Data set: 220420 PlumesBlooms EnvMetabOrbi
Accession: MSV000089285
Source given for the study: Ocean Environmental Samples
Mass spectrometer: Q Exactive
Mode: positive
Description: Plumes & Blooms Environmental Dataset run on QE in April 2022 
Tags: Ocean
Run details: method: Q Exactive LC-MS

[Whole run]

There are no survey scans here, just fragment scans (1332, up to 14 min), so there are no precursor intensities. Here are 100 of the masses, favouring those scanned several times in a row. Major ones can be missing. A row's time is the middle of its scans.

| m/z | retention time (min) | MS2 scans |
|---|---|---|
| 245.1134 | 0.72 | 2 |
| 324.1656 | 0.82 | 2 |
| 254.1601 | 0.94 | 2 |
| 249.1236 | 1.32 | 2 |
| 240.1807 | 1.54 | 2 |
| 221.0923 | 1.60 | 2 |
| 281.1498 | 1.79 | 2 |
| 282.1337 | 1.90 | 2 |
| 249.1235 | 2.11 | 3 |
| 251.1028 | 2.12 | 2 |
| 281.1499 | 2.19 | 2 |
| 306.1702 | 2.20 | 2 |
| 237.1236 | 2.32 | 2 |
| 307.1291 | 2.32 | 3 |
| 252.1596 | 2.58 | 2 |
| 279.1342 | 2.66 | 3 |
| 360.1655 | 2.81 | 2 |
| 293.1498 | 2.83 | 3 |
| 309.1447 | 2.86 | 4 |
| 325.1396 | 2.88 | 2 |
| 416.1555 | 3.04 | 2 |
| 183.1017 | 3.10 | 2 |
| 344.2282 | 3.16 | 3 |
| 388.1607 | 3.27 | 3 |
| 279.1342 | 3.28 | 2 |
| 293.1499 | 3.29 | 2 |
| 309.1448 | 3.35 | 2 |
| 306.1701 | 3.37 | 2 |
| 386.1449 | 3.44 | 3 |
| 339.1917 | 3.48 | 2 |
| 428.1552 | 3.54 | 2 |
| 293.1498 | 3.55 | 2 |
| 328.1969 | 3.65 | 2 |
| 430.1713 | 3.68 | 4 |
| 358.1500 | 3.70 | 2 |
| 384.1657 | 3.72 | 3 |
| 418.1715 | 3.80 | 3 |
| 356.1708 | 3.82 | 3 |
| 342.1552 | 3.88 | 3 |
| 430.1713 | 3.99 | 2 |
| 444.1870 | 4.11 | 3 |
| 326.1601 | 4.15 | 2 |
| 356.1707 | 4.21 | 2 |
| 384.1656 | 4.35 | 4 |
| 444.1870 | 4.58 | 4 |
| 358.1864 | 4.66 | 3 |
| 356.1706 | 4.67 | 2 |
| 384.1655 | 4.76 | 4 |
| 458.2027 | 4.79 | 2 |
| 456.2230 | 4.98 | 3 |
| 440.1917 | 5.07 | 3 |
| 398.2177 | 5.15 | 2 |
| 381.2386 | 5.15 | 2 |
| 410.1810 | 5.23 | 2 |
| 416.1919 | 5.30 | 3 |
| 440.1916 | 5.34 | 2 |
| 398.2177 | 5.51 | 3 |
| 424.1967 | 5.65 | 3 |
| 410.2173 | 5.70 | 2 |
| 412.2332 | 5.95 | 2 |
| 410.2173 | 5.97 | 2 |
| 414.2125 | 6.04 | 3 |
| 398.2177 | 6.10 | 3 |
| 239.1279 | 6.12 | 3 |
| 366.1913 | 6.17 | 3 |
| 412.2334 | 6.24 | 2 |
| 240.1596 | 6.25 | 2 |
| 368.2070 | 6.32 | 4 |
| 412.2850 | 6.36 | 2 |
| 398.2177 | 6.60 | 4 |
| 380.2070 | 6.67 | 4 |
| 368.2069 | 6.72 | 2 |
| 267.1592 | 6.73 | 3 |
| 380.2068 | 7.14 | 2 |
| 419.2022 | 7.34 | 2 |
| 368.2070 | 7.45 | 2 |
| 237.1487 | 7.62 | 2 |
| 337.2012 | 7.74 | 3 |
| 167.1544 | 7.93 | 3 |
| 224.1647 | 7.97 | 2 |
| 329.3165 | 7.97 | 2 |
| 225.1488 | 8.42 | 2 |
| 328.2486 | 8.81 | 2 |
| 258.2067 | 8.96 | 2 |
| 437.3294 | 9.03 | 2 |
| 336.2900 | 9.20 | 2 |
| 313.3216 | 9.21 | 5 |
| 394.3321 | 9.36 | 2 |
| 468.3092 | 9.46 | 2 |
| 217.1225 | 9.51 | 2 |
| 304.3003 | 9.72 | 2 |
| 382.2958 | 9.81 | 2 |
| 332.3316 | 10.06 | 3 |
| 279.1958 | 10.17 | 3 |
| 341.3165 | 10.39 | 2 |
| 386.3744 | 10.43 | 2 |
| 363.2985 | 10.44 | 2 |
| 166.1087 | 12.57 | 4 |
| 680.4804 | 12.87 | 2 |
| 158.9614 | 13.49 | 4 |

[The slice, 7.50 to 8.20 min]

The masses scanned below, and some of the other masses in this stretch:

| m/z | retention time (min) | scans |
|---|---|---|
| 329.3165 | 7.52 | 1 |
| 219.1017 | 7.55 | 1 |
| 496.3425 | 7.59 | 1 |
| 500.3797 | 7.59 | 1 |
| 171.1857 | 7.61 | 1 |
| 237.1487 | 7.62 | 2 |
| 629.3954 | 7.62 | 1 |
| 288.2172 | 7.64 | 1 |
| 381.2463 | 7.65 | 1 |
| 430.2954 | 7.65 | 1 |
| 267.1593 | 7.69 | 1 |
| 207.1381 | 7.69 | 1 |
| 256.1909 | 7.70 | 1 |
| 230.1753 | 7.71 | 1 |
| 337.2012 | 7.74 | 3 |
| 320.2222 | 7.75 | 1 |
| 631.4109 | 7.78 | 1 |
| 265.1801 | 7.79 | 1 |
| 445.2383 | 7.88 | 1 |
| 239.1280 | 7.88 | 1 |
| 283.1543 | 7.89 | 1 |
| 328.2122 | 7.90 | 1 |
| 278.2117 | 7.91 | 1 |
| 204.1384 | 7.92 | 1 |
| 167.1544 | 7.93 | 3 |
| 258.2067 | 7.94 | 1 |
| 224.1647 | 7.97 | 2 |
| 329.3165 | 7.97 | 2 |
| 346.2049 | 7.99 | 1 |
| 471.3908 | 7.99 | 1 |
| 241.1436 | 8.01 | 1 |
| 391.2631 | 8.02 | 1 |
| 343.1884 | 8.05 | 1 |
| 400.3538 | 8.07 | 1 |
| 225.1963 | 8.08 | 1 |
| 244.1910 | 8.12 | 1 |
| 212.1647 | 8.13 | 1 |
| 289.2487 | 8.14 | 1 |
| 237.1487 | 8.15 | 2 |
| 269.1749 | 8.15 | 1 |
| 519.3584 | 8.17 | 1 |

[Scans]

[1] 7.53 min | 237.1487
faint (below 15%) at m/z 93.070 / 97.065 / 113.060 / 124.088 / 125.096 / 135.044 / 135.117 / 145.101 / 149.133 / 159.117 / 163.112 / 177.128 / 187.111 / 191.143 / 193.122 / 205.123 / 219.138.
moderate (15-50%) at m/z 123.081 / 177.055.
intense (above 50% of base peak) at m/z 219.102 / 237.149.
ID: Fragments: 177.128 C12H17O+, 125.096 C8H13O+, 123.081 C8H11O+. Likely formula C14H20O3 ([M+H]+, ion C14H21O3+). Much of the strong signal is not assigned to this ion.

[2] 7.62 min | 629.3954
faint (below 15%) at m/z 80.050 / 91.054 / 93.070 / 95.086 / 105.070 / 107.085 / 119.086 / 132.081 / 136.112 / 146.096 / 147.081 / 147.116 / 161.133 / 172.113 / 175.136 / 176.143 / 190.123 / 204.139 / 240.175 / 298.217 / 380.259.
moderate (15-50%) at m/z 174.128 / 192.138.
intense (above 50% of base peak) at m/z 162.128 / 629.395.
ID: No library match. Formula candidates: C39H53N2O5+ 0.46. Small ions: 174.128 C12H16N+, 162.128 C11H16N+, 107.085 C8H11+, 95.086 C7H11+.

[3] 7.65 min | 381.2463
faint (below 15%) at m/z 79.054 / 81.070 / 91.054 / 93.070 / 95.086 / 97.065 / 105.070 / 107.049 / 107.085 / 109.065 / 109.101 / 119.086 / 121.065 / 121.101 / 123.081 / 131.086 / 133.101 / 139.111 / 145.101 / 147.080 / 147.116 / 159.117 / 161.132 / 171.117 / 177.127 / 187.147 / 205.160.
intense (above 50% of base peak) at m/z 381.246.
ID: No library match. Formula candidates: C22H37O3S+ 0.54. If C22H37O3S+: fragments: 177.127 C12H17O+, 133.101 C10H13+, 121.101 C9H13+, 95.086 C7H11+, 93.070 C7H9+, 81.070 C6H9+.

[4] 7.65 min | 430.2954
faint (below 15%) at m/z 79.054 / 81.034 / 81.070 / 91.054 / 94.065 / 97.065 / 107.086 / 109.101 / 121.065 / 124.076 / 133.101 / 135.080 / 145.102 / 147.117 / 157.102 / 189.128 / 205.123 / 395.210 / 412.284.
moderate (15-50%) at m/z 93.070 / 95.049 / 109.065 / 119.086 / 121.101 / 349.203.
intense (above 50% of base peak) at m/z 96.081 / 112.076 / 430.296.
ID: Fragment formulas: 112.076 C6H10NO+, 96.081 C6H10N+, 95.049 C6H7O+. The ion is C26H40NO4+. (p = 1.00)

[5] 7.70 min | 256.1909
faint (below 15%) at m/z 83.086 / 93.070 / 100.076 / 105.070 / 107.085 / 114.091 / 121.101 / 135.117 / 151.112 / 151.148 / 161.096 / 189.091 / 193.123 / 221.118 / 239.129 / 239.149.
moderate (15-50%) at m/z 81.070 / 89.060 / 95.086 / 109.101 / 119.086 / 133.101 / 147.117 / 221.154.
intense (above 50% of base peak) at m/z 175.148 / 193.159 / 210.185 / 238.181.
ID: Fragment formulas: 210.185 C13H24NO+, 175.148 C13H19+. Likely formula C14H25NO3 ([M+H]+, ion C14H26NO3+). (p = 0.89)

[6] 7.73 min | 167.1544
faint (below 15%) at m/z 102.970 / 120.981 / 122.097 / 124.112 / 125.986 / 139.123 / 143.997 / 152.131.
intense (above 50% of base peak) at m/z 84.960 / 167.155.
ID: Tentative composition C10H19N2+. This spectrum alone may not be enough to confirm it.

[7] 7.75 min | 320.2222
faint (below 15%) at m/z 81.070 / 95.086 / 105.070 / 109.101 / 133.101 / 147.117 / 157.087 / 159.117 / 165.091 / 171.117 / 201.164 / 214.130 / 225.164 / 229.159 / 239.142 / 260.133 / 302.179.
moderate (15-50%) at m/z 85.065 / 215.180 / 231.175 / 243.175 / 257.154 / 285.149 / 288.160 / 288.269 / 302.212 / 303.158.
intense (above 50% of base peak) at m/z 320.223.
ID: Assigned product ions: 302.212 C19H28NO2+, 257.154 C17H21O2+, 243.175 C17H23O+, 231.175 C16H23O+, 215.180 C16H23+, 85.065 C5H9O+. Tentative composition C19H30NO3+. (p = 0.89)

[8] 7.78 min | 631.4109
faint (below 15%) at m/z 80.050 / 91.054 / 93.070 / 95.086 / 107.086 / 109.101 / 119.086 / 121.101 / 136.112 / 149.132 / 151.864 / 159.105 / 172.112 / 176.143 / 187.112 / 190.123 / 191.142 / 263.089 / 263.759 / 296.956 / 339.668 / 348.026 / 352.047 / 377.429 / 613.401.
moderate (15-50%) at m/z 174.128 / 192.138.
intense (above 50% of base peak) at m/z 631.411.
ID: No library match. Formula candidates: C39H55N2O5+ 0.75. Top candidate: [M+H]+ of C39H54N2O5. If C39H55N2O5+: assigned product ions: 192.138 C12H18NO+, 176.143 C12H18N+, 174.128 C12H16N+, 95.086 C7H11+. Precursor loses H2O to 613.401.

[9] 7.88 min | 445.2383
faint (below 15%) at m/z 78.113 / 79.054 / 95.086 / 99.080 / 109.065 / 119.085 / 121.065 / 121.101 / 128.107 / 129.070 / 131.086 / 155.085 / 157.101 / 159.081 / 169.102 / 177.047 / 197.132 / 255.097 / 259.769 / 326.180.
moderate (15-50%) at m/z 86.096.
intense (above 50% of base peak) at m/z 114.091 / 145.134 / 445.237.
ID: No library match. Formula: undetermined. Small ions: 157.101 C12H13+, 155.085 C12H11+, 145.134 C7H17N2O+, 114.091 C6H12NO+, 86.096 C5H12N+.

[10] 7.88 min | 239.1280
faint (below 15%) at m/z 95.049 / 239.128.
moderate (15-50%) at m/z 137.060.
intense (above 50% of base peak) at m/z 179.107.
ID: Likely formula C13H18O4 ([M+H]+, ion C13H19O4+). A better scan would help confirm this. (p = 0.83)

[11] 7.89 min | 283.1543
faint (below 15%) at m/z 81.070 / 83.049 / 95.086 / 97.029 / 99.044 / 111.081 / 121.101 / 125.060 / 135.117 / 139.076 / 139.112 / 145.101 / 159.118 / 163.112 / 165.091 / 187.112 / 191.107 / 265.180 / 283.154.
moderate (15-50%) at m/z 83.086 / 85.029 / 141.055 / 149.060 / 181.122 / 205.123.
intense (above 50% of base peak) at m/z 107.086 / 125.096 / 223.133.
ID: Assigned ions: 223.133 C13H19O3+, 125.096 C8H13O+, 107.086 C8H11+. Likely formula C15H22O5 ([M+H]+, ion C15H23O5+). (p = 0.89)

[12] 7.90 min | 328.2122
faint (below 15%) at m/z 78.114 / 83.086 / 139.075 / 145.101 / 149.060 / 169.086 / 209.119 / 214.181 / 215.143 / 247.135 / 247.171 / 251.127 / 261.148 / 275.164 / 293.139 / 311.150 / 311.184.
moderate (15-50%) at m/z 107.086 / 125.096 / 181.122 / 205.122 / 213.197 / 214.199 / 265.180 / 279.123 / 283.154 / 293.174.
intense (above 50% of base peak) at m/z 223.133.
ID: Peaks explained: 283.154 C15H23O5+, 265.180 C16H25O3+, 223.133 C13H19O3+, 125.096 C8H13O+. Tentative composition C17H30NO5+. (p = 0.89)

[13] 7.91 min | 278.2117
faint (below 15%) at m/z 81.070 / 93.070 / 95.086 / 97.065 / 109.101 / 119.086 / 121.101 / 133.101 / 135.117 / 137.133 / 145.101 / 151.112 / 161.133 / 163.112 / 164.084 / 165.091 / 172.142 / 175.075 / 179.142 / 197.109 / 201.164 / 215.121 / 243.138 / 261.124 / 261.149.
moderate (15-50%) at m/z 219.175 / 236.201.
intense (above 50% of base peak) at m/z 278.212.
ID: Fragments: 236.201 C15H26NO+, 219.175 C15H23O+, 201.164 C15H21+, 161.133 C12H17+, 151.112 C10H15O+, 95.086 C7H11+. Likely formula C17H27NO2 ([M+H]+, ion C17H28NO2+). (p = 0.86)

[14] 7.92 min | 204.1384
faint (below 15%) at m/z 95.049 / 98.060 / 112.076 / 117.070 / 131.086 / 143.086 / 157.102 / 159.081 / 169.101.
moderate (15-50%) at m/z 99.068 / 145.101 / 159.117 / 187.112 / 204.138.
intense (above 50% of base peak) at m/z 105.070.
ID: The ion is C13H18NO+. (p = 1.00)

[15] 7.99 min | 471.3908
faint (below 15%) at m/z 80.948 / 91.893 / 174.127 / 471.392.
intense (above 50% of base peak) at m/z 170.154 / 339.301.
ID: Assigned ions: 339.301 C20H39N2O2+, 170.154 C10H20NO+. Tentative composition C25H51N4O4+. (p = 0.53)

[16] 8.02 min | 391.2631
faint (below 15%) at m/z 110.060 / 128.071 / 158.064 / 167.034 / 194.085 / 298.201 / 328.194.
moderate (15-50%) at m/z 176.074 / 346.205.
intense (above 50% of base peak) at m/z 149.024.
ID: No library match. Formula candidates: C19H39N2O4S+ 0.75. Top candidate: [M+H]+ of C19H38N2O4S. If C19H39N2O4S+: assigned product ions: 346.205 C17H32NO4S+, 149.024 C8H5O3+. Precursor loses C2H7N to 346.205.

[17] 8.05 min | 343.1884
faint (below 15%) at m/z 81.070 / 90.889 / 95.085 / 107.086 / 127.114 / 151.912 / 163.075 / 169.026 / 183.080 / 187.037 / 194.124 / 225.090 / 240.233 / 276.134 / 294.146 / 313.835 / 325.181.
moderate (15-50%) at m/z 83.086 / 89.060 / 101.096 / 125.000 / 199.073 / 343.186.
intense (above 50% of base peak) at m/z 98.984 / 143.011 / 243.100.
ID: Assigned ions: 243.100 C8H20O6P+, 143.011 C2H8O5P+, 98.984 H4O4P+. [M+H]+ of C14H31O7P; best candidate, uncertain: bis(2-butoxyethyl) 2-hydroxyethyl phosphate, CCCCOCCOP(=O)(OCCO)OCCOCCCC. (p = 0.63). Class: Organic phosphoric acids and derivatives.
Chance of each structure for C14H31O7P [M+H]+:
bis(2-butoxyethyl) 2-hydroxyethyl phosphate, CCCCOCCOP(=O)(OCCO)OCCOCCCC (63%)
CCCCOCCOCCOP(=O)(O)OCCOCCCC (in silico) (5%)
other (32%)

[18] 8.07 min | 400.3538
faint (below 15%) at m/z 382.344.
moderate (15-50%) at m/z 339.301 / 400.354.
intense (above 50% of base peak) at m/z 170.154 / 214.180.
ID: Likely formula C22H45N3O3 ([M+H]+, ion C22H46N3O3+). (p = 0.96). Class: Fatty Acyls.
Chance of each structure for C22H45N3O3 [M+H]+:
CCCCCCCC(=O)NCCN(CCO)CCNC(=O)CCCCCCC (21%)
CCCCCCCC(=O)NCCNCCN(CCO)C(=O)CCCCCCC (in silico) (3%)
other (76%)

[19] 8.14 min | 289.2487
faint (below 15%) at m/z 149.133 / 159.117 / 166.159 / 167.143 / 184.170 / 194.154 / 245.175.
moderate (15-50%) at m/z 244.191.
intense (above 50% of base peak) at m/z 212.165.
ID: Fragments: 244.191 C13H26NO3+, 212.165 C12H22NO2+. Tentative composition C15H33N2O3+. (p = 0.76)

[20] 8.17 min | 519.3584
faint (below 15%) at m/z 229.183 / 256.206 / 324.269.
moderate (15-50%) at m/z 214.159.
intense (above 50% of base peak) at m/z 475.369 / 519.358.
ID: Fragments: 475.369 C32H47N2O+, 256.206 C18H26N+, 214.159 C15H20N+. Likely formula C33H46N2O3 ([M+H]+, ion C33H47N2O3+). (p = 0.73)

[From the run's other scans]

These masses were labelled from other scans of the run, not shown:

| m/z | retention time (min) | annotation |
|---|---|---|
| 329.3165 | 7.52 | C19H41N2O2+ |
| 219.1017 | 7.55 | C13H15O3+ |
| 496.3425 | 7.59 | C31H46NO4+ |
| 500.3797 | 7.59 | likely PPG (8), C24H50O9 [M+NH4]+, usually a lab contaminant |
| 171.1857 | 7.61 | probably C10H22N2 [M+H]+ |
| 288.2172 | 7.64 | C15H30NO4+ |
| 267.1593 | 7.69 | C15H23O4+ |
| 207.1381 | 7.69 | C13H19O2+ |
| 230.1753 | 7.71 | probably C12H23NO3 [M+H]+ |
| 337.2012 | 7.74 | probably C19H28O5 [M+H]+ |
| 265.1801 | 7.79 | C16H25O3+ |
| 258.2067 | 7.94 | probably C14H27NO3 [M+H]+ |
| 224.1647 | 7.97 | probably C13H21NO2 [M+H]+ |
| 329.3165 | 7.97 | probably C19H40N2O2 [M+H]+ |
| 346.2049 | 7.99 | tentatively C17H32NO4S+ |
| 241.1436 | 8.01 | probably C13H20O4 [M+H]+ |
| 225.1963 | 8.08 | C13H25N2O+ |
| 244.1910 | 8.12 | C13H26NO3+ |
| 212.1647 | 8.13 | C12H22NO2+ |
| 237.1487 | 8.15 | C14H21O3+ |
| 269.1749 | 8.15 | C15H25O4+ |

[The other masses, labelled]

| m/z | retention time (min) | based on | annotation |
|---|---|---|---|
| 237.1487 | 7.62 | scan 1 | probably C14H20O3 [M+H]+ (the spectrum may be mixed) |
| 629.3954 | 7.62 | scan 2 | unlabelled |
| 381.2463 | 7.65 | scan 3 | unlabelled |
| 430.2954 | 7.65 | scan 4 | C26H40NO4+ |
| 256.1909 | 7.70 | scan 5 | probably C14H25NO3 [M+H]+ |
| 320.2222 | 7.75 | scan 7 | tentatively C19H30NO3+ |
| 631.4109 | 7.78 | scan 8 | unlabelled |
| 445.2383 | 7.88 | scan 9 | unlabelled |
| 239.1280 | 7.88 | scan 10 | probably C13H18O4 [M+H]+ |
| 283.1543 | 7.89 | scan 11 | probably C15H22O5 [M+H]+ |
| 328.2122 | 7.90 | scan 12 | tentatively C17H30NO5+ |
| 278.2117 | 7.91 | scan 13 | probably C17H27NO2 [M+H]+ |
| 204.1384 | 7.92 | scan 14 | C13H18NO+ |
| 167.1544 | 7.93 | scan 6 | tentatively C10H19N2+ |
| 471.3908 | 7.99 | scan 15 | tentatively C25H51N4O4+ |
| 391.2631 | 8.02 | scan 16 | unlabelled |
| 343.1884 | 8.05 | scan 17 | tentatively bis(2-butoxyethyl) 2-hydroxyethyl phosphate, C14H31O7P [M+H]+, usually a lab contaminant |
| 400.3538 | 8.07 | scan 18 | probably C22H45N3O3 [M+H]+ |
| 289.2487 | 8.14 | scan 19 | tentatively C15H33N2O3+ |
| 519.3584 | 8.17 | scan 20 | probably C33H46N2O3 [M+H]+ |